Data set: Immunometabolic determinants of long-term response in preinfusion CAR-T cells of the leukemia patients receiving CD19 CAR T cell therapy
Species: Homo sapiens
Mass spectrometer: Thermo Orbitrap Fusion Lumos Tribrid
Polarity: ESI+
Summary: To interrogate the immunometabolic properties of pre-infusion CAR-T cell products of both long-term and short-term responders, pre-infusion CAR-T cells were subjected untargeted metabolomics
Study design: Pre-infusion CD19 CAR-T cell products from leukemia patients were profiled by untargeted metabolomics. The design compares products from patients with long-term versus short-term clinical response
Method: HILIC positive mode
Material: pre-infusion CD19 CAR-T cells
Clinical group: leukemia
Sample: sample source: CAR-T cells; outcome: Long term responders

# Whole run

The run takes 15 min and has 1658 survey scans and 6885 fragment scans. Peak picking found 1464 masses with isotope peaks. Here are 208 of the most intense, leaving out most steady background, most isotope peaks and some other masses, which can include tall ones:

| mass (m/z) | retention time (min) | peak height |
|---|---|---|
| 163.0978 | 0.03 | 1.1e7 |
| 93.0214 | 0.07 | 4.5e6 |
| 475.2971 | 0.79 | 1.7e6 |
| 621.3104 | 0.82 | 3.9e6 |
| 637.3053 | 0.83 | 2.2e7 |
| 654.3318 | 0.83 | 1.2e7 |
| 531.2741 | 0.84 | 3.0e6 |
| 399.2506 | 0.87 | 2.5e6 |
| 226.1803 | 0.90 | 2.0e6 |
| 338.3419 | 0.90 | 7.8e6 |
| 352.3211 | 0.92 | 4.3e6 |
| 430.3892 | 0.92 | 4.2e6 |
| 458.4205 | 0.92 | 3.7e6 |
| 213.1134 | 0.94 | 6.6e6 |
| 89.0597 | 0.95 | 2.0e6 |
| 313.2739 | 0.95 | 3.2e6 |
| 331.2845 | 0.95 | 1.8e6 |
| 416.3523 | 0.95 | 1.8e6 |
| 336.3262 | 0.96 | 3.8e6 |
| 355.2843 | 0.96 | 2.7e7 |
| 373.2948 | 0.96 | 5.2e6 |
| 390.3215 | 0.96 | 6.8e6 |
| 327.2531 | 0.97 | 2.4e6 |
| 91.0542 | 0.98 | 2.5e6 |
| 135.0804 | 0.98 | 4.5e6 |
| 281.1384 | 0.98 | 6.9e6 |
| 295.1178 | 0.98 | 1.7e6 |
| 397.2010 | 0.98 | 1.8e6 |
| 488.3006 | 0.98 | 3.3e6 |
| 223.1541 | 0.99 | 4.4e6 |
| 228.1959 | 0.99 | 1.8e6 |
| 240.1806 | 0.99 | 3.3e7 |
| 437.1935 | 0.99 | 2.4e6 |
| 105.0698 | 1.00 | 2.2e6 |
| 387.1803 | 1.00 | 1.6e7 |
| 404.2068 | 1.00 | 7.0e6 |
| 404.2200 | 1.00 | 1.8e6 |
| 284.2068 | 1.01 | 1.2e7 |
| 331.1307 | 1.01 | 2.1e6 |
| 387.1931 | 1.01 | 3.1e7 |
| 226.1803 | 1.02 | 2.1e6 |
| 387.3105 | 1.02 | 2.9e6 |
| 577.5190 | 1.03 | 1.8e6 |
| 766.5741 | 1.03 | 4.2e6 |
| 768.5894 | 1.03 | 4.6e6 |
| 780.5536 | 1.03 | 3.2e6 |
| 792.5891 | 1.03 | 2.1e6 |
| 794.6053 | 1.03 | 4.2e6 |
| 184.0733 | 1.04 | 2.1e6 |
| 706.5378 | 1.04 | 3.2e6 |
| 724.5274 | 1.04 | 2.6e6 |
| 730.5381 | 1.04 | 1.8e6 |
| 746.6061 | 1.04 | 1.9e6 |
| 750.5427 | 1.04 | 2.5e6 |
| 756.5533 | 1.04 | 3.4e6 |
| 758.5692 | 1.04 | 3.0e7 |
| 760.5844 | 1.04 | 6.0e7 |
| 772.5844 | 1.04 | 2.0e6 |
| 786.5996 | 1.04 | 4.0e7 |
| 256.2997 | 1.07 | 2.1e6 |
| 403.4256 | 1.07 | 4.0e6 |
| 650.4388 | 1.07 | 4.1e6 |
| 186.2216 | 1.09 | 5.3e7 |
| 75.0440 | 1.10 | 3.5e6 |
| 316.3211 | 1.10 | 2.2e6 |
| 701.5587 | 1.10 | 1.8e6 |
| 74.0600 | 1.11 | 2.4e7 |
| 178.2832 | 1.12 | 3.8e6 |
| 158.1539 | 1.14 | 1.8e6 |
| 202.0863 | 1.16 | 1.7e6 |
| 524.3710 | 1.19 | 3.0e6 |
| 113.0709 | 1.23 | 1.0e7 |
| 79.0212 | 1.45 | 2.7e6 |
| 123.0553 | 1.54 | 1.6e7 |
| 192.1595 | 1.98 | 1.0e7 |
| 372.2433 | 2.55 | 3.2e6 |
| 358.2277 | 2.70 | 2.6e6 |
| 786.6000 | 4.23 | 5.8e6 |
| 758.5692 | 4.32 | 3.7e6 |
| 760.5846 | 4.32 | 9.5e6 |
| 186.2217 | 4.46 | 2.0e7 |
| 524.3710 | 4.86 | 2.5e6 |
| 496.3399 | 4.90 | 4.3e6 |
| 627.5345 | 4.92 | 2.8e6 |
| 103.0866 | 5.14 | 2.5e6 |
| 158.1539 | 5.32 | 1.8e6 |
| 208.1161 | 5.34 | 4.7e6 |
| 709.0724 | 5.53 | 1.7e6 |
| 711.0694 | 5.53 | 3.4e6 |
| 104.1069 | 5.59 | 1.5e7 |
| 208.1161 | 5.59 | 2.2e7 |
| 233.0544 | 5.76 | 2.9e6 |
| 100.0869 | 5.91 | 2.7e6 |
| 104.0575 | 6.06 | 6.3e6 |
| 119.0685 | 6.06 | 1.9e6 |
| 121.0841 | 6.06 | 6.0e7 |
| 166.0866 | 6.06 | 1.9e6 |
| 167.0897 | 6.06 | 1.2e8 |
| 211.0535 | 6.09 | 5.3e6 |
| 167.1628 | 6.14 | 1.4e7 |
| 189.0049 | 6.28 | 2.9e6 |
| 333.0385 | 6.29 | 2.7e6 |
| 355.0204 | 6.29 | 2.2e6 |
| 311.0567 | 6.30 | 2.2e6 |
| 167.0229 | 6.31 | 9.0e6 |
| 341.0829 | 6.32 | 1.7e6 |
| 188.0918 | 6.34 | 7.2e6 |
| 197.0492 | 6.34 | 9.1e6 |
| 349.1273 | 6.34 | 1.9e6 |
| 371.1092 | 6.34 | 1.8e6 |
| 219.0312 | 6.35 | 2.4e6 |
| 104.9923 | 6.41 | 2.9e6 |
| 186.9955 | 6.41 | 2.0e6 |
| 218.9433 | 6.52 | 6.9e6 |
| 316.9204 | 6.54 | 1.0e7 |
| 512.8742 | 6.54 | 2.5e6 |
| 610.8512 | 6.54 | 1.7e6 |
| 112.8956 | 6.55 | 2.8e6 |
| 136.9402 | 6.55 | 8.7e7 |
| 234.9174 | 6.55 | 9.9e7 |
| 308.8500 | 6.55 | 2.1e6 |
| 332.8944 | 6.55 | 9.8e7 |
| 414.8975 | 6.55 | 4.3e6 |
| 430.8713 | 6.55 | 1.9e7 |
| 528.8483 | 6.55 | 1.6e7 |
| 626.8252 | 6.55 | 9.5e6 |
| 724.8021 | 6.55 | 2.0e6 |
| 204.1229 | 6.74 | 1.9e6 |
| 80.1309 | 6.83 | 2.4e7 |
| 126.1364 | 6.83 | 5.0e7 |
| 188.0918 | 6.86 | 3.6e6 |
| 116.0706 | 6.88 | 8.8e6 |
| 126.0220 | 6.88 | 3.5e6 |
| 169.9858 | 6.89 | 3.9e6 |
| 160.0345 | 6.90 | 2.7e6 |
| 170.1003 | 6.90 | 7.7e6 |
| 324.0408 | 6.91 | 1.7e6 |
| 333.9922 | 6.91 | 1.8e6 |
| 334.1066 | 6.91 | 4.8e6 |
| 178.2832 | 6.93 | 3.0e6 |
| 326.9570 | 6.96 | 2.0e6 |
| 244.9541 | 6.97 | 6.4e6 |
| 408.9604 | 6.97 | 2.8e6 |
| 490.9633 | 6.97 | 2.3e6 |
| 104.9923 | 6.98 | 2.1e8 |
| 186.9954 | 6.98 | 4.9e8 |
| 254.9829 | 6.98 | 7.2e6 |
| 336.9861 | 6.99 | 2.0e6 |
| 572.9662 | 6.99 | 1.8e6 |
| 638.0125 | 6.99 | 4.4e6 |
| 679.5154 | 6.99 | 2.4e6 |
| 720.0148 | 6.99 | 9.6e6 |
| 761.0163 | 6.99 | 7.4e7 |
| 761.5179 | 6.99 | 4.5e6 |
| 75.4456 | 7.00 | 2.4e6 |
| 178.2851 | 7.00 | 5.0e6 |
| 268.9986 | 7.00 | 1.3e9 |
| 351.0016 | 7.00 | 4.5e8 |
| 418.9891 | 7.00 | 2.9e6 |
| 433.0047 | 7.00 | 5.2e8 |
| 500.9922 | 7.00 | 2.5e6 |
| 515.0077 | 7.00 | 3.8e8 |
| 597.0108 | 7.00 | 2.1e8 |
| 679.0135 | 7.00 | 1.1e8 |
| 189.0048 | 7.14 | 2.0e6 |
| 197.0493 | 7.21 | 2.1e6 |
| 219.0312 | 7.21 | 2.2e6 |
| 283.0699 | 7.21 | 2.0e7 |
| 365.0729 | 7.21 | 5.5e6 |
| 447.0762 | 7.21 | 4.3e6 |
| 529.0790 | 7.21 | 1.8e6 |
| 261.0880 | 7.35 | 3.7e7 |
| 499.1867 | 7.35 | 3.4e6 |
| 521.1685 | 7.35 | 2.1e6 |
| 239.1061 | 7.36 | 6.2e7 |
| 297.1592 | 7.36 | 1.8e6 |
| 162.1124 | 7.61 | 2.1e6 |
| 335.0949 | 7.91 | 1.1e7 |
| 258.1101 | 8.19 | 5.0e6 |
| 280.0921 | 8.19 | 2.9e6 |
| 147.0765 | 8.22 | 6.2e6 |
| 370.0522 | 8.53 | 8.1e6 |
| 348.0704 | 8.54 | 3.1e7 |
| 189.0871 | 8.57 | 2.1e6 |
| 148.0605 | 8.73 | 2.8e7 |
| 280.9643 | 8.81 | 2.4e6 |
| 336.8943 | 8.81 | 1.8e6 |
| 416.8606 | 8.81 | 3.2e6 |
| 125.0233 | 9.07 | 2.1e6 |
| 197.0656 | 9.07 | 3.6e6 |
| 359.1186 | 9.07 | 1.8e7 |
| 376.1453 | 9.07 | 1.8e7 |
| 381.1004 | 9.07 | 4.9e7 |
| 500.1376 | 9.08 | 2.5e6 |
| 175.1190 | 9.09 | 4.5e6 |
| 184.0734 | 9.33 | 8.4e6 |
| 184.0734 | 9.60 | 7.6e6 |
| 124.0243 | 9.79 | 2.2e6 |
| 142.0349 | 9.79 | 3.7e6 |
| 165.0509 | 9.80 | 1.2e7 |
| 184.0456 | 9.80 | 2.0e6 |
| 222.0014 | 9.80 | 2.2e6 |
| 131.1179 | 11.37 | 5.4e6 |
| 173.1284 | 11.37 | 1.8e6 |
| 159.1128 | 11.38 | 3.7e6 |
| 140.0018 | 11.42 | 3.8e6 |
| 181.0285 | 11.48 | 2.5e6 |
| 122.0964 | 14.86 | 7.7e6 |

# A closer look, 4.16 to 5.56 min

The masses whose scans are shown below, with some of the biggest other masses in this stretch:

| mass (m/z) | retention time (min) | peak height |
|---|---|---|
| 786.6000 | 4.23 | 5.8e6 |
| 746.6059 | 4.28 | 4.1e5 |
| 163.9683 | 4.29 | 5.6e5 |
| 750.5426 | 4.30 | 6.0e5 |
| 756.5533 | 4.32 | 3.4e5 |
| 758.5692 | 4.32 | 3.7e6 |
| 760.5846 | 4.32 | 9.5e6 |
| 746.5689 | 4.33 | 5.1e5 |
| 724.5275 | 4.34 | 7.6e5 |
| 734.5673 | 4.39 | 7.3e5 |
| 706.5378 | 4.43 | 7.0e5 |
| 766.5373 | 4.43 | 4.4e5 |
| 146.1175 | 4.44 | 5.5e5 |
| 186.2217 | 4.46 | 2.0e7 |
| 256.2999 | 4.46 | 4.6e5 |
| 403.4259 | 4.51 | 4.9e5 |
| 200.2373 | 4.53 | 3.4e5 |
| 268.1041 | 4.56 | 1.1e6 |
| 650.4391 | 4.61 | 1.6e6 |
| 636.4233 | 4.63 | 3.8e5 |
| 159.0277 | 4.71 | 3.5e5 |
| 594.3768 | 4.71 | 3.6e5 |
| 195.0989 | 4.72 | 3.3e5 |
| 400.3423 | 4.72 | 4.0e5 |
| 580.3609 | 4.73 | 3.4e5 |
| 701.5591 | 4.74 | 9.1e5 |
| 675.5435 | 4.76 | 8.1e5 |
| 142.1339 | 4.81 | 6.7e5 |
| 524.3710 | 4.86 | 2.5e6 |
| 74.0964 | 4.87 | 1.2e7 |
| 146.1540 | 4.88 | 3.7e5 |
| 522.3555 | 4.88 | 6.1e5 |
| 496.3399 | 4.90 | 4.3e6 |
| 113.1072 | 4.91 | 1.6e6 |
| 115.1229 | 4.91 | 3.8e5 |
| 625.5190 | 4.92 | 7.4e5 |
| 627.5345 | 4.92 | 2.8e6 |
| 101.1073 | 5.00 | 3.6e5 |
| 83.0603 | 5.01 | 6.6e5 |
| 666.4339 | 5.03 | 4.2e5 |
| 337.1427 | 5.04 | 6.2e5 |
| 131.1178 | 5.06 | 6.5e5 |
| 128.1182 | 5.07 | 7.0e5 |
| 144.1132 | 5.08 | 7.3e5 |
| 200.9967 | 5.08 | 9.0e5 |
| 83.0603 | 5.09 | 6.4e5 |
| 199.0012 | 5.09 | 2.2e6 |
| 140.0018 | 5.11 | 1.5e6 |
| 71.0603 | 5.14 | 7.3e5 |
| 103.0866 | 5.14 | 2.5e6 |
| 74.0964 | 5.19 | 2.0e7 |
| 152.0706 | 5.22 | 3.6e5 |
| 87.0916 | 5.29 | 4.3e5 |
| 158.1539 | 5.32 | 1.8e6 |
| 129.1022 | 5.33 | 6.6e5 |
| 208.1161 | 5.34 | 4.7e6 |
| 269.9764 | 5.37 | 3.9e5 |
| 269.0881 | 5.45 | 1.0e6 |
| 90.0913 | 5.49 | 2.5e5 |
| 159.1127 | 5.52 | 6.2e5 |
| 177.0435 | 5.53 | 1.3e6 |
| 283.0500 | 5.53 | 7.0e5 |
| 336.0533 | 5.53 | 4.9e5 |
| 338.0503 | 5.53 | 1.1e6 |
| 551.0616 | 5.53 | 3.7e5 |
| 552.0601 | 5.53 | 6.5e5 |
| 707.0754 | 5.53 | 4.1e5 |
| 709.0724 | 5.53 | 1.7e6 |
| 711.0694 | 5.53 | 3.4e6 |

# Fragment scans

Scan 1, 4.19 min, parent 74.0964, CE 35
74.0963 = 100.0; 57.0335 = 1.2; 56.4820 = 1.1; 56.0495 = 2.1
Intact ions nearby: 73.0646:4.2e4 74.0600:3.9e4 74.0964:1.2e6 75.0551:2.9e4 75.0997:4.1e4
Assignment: The ion is C4H12N+.

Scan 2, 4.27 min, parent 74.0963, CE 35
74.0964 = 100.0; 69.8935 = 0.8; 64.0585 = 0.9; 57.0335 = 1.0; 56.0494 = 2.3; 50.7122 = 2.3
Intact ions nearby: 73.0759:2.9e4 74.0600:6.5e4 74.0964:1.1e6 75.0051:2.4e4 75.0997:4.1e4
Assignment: Tentative composition C4H12N+.

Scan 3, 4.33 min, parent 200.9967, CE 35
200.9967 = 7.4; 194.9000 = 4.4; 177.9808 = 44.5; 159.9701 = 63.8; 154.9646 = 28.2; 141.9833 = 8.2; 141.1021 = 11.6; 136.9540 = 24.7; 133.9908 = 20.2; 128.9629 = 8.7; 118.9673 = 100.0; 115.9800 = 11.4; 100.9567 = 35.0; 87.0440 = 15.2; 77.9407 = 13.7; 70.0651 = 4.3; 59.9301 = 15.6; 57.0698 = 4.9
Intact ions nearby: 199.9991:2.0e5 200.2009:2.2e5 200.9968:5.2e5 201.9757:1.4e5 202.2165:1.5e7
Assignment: Likely inorganic or metal-containing ion. Confidence 0.80.

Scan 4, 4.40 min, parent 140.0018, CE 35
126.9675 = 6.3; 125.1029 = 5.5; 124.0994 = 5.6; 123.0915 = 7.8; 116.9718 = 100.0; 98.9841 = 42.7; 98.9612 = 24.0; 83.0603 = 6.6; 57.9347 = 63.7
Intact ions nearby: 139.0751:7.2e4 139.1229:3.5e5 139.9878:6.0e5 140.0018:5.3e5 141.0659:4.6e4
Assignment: Likely inorganic or metal-containing ion. Confidence 0.80. The spectrum may be mixed.

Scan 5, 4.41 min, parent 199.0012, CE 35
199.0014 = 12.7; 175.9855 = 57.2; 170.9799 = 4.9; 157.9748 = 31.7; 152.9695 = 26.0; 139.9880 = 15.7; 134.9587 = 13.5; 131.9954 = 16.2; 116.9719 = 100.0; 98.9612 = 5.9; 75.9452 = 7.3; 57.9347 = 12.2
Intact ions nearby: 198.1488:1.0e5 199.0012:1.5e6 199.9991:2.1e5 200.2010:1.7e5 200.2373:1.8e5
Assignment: Likely inorganic or metal-containing ion. Confidence 0.80.

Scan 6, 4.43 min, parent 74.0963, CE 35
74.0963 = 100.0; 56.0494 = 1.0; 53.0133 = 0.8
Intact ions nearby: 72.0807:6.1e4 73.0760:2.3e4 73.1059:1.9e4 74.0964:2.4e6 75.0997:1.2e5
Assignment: Tentative composition C4H12N+. A better scan would help confirm this.

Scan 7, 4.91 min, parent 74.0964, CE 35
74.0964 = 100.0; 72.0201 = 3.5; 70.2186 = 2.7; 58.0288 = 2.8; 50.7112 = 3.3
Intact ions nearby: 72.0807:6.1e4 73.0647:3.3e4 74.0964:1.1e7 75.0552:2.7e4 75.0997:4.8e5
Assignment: Tentative composition C4H12N+. A better scan would help confirm this.

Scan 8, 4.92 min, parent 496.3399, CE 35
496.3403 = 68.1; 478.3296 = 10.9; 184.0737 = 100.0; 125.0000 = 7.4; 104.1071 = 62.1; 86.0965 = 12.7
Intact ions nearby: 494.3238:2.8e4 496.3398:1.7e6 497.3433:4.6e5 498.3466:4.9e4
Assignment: [M+H]+ of LPC 16:0, C24H50NO7P (rule-based lipid annotation). The spectrum gives chain length, not branching or attachment site.
Peak assignments: 86.0965 = C5H12N+ | 104.1071 = C5H14NO+ | 125.0000 = C2H6O4P+ | 184.0737 = C5H15NO4P+ | 478.3296 = C24H49NO6P+ loss of H2O | 496.3403 = precursor

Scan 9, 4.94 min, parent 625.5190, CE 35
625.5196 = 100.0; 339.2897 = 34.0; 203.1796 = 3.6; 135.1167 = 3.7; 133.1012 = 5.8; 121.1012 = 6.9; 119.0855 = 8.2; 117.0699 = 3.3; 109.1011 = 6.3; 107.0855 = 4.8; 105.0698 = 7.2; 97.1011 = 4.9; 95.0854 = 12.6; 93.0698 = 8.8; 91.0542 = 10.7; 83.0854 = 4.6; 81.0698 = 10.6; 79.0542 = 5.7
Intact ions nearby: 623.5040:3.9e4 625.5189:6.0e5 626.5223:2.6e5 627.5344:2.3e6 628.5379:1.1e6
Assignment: Likely formula C41H70O5 ([M+H-H2O]+, ion C41H69O4+). Confidence 0.96. Class: Glycerolipids.
Peak assignments: 79.0542 = C6H7+ | 81.0698 = C6H9+ | 83.0854 = C6H11+ | 91.0542 = C7H7+ | 93.0698 = C7H9+ | 95.0854 = C7H11+ | 97.1011 = C7H13+ | 105.0698 = C8H9+ | 107.0855 = C8H11+ | 109.1011 = C8H13+ | 117.0699 = C9H9+ | 119.0855 = C9H11+ | 121.1012 = C9H13+ | 133.1012 = C10H13+ | 135.1167 = C10H15+ | 203.1796 = C15H23+ | 339.2897 = C21H39O3+ | 625.5196 = precursor

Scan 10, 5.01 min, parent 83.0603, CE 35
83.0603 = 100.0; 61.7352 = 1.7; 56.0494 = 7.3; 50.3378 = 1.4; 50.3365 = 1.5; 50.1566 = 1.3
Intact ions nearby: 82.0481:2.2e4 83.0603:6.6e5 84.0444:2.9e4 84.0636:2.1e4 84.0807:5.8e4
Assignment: Likely formula C4H6N2 ([M+H]+, ion C4H7N2+). A better scan would help confirm this. Confidence 0.90.
Peak assignments: 56.0494 = C3H6N+ loss of HCN | 83.0603 = precursor
Structure candidates for C4H6N2 [M+H]+, most likely first: 0.47 Fomepizole, Cc1cn[nH]c1 | 0.05 4-methylimidazole, Cc1cnc[nH]1 | 0.03 N-methylpyrazole, Cn1cccn1 | 0.45 something else

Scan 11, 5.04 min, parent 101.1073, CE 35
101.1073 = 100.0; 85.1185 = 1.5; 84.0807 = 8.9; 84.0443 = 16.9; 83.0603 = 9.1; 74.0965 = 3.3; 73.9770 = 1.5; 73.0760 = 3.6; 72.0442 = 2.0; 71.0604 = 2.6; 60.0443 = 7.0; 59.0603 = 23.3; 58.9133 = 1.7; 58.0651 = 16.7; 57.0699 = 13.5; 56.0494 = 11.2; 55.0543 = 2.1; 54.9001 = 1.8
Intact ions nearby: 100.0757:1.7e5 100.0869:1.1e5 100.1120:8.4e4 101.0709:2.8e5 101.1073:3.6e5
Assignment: Likely formula C5H12N2 ([M+H]+, ion C5H13N2+). Confidence 0.99.
Peak assignments: 55.0543 = C4H7+ loss of CH6N2 | 56.0494 = C3H6N+ loss of C2H7N | 57.0699 = C4H9+ loss of CH4N2 | 58.0651 = C3H8N+ loss of C2H5N | 59.0603 = C2H7N2+ loss of C3H6 | 71.0604 = C3H7N2+ loss of C2H6 | 73.0760 = C3H9N2+ loss of C2H4 | 74.0965 = C4H12N+ loss of HCN | 84.0807 = C5H10N+ loss of NH3 | 101.1073 = precursor
Structure candidates for C5H12N2 [M+H]+, most likely first: 0.11 N-Methylpiperazine, CN1CCNCC1 | 0.08 1,4-Diazacycloheptane, C1CNCCNC1 | 0.04 2-methylpiperazine, CC1CNCCN1 | 0.77 something else

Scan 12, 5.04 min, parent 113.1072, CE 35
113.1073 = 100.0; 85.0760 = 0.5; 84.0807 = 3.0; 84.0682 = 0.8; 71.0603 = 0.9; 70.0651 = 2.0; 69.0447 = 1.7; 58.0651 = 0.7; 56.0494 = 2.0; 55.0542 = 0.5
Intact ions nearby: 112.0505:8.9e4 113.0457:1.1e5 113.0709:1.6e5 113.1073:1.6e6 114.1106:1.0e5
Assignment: Level 3: C6H12N2 | [M+H]+ | 1,4-Diazabicyclo[2.2.2]octane or isomer | C1CN2CCN1CC2.
Peak assignments: 56.0494 = C3H6N+ loss of C3H7N | 58.0651 = C3H8N+ loss of C3H5N | 70.0651 = C4H8N+ loss of C2H5N | 84.0807 = C5H10N+ loss of CH3N | 113.1073 = precursor

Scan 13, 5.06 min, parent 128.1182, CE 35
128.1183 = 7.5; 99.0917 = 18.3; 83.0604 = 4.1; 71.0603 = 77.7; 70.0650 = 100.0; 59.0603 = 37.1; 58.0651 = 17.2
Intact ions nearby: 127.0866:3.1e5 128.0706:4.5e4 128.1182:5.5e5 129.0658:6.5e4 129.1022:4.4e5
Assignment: Likely formula C6H13N3 ([M+H]+, ion C6H14N3+). Confidence 0.91.
Peak assignments: 58.0651 = C3H8N+ loss of C3H6N2 | 59.0603 = C2H7N2+ loss of C4H7N | 70.0650 = C4H8N+ loss of C2H6N2 | 71.0603 = C3H7N2+ loss of C3H7N | 83.0604 = C4H7N2+ loss of C2H7N | 99.0917 = C5H11N2+ loss of CH3N | 128.1183 = precursor

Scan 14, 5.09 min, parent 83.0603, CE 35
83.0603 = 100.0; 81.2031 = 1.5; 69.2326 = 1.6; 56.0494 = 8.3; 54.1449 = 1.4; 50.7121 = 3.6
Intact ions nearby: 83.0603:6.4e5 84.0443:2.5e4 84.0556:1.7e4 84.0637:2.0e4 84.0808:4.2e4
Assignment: Likely formula C4H6N2 ([M+H]+, ion C4H7N2+). A better scan would help confirm this. Confidence 0.70.
Peak assignments: 56.0494 = C3H6N+ loss of HCN | 83.0603 = precursor
Structure candidates for C4H6N2 [M+H]+, most likely first: 0.19 Fomepizole, Cc1cn[nH]c1 | 0.05 1-Methylimidazole, Cn1ccnc1 | 0.76 something else

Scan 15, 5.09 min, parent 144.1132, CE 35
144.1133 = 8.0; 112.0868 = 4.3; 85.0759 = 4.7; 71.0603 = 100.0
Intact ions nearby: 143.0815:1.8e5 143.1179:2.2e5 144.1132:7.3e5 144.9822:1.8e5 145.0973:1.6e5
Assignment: The ion is C6H14N3O+. Confidence 0.98.
Peak assignments: 71.0603 = C3H7N2+ loss of C3H7NO | 85.0759 = C4H9N2+ loss of C2H5NO | 112.0868 = C5H10N3+ loss of CH4O | 144.1133 = precursor

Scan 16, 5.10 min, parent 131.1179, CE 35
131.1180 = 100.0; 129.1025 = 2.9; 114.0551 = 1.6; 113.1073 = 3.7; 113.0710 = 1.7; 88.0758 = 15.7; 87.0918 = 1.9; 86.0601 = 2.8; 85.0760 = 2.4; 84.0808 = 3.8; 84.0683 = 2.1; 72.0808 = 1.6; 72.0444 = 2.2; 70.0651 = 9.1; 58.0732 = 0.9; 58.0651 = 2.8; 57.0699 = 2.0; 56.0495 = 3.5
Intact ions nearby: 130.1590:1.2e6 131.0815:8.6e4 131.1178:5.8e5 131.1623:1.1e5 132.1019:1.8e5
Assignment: Formula C6H14N2O, ion [M+H]+. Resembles 1-Piperazineethanol (OCCN1CCNCC1) but not peak for peak; possibly an isomer.
Peak assignments: 56.0495 = C3H6N+ loss of C3H9NO | 58.0651 = C3H8N+ loss of C3H7NO | 70.0651 = C4H8N+ loss of C2H7NO | 84.0808 = C5H10N+ loss of CH5NO | 88.0758 = C4H10NO+ loss of C2H5N | 113.1073 = C6H13N2+ loss of H2O | 131.1180 = precursor

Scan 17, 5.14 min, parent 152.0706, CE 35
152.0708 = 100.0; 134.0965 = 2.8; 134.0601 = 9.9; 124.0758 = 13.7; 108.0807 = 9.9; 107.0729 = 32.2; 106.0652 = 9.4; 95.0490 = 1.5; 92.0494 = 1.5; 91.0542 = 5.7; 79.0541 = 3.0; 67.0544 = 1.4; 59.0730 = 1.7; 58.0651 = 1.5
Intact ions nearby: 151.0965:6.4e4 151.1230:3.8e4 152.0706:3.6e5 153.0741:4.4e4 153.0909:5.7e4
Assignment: The ion is C8H10NO2+. Confidence 1.00.
Peak assignments: 67.0544 = C5H7+ loss of C3H3NO2 | 79.0541 = C6H7+ loss of C2H3NO2 | 91.0542 = C7H7+ loss of CH3NO2 | 92.0494 = C6H6N+ loss of C2H4O2 | 95.0490 = C6H7O+ loss of C2H3NO | 106.0652 = C7H8N+ loss of CH2O2 | 107.0729 = C7H9N+• | 108.0807 = C7H10N+ loss of CO2 | 124.0758 = C7H10NO+ loss of CO | 134.0601 = C8H8NO+ loss of H2O | 152.0708 = precursor

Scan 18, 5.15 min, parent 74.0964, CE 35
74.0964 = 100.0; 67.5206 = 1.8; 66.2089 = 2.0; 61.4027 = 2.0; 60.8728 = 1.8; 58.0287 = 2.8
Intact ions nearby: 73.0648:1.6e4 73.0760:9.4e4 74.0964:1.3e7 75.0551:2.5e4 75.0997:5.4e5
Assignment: Tentative composition C4H12N+. A better scan would help confirm this.

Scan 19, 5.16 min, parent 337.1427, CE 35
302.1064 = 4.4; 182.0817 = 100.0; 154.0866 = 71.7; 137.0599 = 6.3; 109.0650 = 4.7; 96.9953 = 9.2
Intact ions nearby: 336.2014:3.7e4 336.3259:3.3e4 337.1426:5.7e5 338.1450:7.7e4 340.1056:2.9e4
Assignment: Tentative composition C13H25N2O6S+. Confidence 0.74.
Peak assignments: 96.9953 = CH5O3S+ | 109.0650 = C7H9O+ | 137.0599 = C8H9O2+ | 154.0866 = C8H12NO2+ loss of C5H13NO4S | 182.0817 = C9H12NO3+ | 302.1064 = C13H20NO5S+ loss of H2O + NH3

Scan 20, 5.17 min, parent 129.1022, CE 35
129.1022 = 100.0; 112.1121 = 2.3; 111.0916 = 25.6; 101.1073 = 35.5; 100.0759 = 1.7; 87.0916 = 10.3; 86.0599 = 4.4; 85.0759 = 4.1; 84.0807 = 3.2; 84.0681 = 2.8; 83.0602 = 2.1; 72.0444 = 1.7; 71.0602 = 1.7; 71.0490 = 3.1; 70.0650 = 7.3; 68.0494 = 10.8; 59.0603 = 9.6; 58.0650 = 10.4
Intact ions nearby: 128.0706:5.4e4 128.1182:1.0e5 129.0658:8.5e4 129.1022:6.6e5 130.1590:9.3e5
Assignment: Likely formula C6H12N2O ([M+H]+, ion C6H13N2O+). Confidence 0.94.
Peak assignments: 58.0650 = C3H8N+ loss of C3H5NO | 59.0603 = C2H7N2+ loss of C4H6O | 68.0494 = C4H6N+ loss of C2H7NO | 70.0650 = C4H8N+ loss of C2H5NO | 71.0490 = C4H7O+ loss of C2H6N2 | 71.0602 = C3H7N2+ loss of C3H6O | 72.0444 = C3H6NO+ loss of C3H7N | 83.0602 = C4H7N2+ loss of C2H6O | 84.0807 = C5H10N+ loss of CH3NO | 85.0759 = C4H9N2+ loss of C2H4O | 86.0599 = C4H8NO+ loss of C2H5N | 87.0916 = C4H11N2+ loss of C2H2O | 100.0759 = C5H10NO+ loss of CH3N | 101.1073 = C5H13N2+ loss of CO | 111.0916 = C6H11N2+ loss of H2O | 129.1022 = precursor
Structure candidates for C6H12N2O [M+H]+, most likely first: 0.35 4-methylpiperazine-1-carbaldehyde, CN1CCN(C=O)CC1 | 0.04 1-Acetylpiperazine, CC(=O)N1CCNCC1 | 0.61 something else

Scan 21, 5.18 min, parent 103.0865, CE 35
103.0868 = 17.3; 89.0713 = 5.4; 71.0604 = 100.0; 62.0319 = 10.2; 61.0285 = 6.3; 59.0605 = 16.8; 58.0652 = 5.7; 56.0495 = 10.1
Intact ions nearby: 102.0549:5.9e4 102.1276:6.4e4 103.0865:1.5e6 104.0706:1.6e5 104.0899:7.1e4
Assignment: Likely formula C4H10N2O ([M+H]+, ion C4H11N2O+). Confidence 0.98.
Peak assignments: 56.0495 = C3H6N+ loss of CH5NO | 58.0652 = C3H8N+ loss of CH3NO | 59.0605 = C2H7N2+ loss of C2H4O | 71.0604 = C3H7N2+ loss of CH4O | 89.0713 = C3H9N2O+ loss of CH2 | 103.0868 = precursor
Structure candidates for C4H10N2O [M+H]+, most likely first: 0.07 methyl-oxido-propan-2-yliminoazanium, CC(C)N=[N+](C)[O-] | 0.03 N'-hydroxy-2-methylpropanimidamide, CC(C)C(N)=NO | 0.90 something else

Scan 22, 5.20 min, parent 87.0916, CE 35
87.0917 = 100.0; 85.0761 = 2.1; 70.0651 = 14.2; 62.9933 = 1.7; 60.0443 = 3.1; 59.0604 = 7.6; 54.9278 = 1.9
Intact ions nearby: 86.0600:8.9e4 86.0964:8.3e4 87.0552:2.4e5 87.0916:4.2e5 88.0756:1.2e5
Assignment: The ion is C4H11N2+. Confidence 1.00.
Peak assignments: 59.0604 = C2H7N2+ loss of C2H4 | 70.0651 = C4H8N+ loss of NH3 | 87.0917 = precursor

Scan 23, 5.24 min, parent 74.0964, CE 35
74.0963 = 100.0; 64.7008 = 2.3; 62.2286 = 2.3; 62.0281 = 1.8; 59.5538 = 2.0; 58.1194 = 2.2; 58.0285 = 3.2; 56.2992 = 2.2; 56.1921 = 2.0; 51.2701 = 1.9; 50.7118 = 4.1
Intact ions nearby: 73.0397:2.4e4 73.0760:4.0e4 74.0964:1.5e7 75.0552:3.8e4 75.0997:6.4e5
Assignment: Tentative composition C4H12N+. A better scan would help confirm this.

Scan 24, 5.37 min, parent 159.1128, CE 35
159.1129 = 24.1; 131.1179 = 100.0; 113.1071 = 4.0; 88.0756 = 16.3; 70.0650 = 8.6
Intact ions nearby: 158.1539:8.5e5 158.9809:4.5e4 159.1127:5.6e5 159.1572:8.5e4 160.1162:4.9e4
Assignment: Likely 4-(2-hydroxyethyl)piperazine-1-carbaldehyde, O=CN1CCN(CCO)CC1 (C7H14N2O2, [M+H]+). Confidence 0.74.
Peak assignments: 70.0650 = C4H8N+ loss of C3H7NO2 | 88.0756 = C4H10NO+ loss of C3H5NO | 113.1071 = C6H13N2+ loss of CH2O2 | 131.1179 = C6H15N2O+ loss of CO | 159.1129 = precursor
Structure candidates for C7H14N2O2 [M+H]+, most likely first: 0.74 4-(2-hydroxyethyl)piperazine-1-carbaldehyde, O=CN1CCN(CCO)CC1 | 0.03 1-(2-hydroxyethyl)-3-methylpiperazin-2-one, CC1NCCN(CCO)C1=O | 0.23 something else

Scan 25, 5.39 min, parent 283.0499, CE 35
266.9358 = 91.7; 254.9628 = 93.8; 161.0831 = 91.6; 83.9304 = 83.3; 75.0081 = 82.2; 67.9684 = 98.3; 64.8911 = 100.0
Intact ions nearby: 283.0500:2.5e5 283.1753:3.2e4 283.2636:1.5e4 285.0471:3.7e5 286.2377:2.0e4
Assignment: Likely inorganic or metal-containing ion. Confidence 0.65.

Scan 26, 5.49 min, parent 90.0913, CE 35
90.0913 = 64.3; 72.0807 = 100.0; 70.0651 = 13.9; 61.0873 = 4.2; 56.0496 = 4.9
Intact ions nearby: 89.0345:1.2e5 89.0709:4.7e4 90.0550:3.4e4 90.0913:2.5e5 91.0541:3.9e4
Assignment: Tentatively Dimethylethanolamine, CN(C)CCO or a related isomer (C4H11NO, [M+H]+). Confidence 0.52.
Peak assignments: 56.0496 = C3H6N+ | 72.0807 = C4H10N+ loss of H2O | 90.0913 = precursor
Structure candidates for C4H11NO [M+H]+, most likely first: 0.45 Dimethylethanolamine, CN(C)CCO | 0.55 something else

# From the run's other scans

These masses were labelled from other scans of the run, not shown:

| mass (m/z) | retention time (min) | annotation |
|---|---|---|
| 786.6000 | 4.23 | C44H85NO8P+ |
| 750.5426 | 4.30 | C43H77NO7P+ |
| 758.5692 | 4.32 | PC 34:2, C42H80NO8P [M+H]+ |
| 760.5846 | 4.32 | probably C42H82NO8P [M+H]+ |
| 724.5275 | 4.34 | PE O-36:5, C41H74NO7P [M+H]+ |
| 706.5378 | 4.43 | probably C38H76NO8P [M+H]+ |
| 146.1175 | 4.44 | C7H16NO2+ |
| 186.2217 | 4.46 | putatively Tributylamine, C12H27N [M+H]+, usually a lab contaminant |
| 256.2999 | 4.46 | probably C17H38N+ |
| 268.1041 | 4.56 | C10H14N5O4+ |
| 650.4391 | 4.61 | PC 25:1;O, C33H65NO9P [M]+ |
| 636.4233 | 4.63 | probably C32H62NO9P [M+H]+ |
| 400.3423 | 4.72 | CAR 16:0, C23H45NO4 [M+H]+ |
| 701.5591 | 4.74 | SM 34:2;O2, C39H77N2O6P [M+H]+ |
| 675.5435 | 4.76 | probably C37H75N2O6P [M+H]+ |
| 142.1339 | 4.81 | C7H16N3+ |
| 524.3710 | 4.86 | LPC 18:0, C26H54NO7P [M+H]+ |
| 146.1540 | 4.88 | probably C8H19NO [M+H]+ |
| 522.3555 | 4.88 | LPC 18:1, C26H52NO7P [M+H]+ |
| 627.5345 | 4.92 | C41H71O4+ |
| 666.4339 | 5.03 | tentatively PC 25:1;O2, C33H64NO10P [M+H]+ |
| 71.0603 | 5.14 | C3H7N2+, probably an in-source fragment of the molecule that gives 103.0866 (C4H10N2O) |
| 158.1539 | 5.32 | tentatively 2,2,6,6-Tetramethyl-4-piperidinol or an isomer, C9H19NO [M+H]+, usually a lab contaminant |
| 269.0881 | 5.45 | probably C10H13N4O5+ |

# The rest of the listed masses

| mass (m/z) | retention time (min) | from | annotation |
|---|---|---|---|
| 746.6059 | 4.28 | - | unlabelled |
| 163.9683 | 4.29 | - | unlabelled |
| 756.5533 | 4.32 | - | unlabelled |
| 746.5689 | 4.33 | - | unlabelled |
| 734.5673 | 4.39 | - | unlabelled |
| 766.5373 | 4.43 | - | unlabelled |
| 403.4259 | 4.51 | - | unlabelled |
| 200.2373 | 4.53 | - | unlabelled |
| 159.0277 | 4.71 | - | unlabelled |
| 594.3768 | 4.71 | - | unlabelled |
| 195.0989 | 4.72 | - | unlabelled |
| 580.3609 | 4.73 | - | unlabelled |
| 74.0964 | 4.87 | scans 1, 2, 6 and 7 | probably C4H12N+ |
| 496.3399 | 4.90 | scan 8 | LPC 16:0, C24H50NO7P [M+H]+ |
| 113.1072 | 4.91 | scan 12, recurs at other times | tentatively 1,4-Diazabicyclo[2.2.2]octane or an isomer, C6H12N2 [M+H]+, usually a lab contaminant (perhaps background, or a peak's tail) |
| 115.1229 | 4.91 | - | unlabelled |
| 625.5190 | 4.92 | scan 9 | probably C41H70O5 [M+H-H2O]+ |
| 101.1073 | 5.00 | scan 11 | probably C5H12N2 [M+H]+ |
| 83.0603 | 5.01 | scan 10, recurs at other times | probably C4H6N2 [M+H]+ (perhaps background, or a peak's tail) |
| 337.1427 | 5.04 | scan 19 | tentatively C13H25N2O6S+ |
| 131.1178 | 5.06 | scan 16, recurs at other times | tentatively 1-Piperazineethanol or an isomer, C6H14N2O [M+H]+, usually a lab contaminant (perhaps background, or a peak's tail) |
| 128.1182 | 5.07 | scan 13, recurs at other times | probably C6H13N3 [M+H]+ (perhaps background, or a peak's tail) |
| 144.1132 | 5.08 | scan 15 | C6H14N3O+ |
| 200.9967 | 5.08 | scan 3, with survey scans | probably an isotope peak of 199.0012 |
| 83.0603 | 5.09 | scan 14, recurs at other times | probably C4H6N2 [M+H]+ (perhaps background, or a peak's tail) |
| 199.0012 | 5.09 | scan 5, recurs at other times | probably an inorganic or metal-containing ion (perhaps background, or a peak's tail) |
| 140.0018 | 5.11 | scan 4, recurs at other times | probably an inorganic or metal-containing ion (perhaps background, or a peak's tail) |
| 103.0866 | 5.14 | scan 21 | probably C4H10N2O [M+H]+ |
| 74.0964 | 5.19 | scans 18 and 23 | tentatively C4H12N+ |
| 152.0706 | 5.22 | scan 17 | C8H10NO2+ |
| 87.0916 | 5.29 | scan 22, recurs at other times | C4H11N2+ (perhaps background, or a peak's tail) |
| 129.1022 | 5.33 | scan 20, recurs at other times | probably C6H12N2O [M+H]+ (perhaps background, or a peak's tail) |
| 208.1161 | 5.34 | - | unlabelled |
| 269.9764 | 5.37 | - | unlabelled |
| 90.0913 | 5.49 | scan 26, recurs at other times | tentatively Dimethylethanolamine or an isomer, C4H11NO [M+H]+ (perhaps background, or a peak's tail) |
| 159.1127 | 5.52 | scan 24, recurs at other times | likely 4-(2-hydroxyethyl)piperazine-1-carbaldehyde, C7H14N2O2 [M+H]+, usually a lab contaminant (perhaps background, or a peak's tail) |
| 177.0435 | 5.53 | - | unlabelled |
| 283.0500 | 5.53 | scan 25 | probably an inorganic or metal-containing ion |
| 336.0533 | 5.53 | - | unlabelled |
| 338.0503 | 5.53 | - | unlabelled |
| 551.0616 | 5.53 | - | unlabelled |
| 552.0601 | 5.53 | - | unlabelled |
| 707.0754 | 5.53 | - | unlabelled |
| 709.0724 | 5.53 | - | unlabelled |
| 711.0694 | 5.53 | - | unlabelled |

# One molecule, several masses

- At 5.14 min, 2 masses probably come from one molecule, C4H10N2O: 103.0866 [M+H]+ and 71.0603 fragment.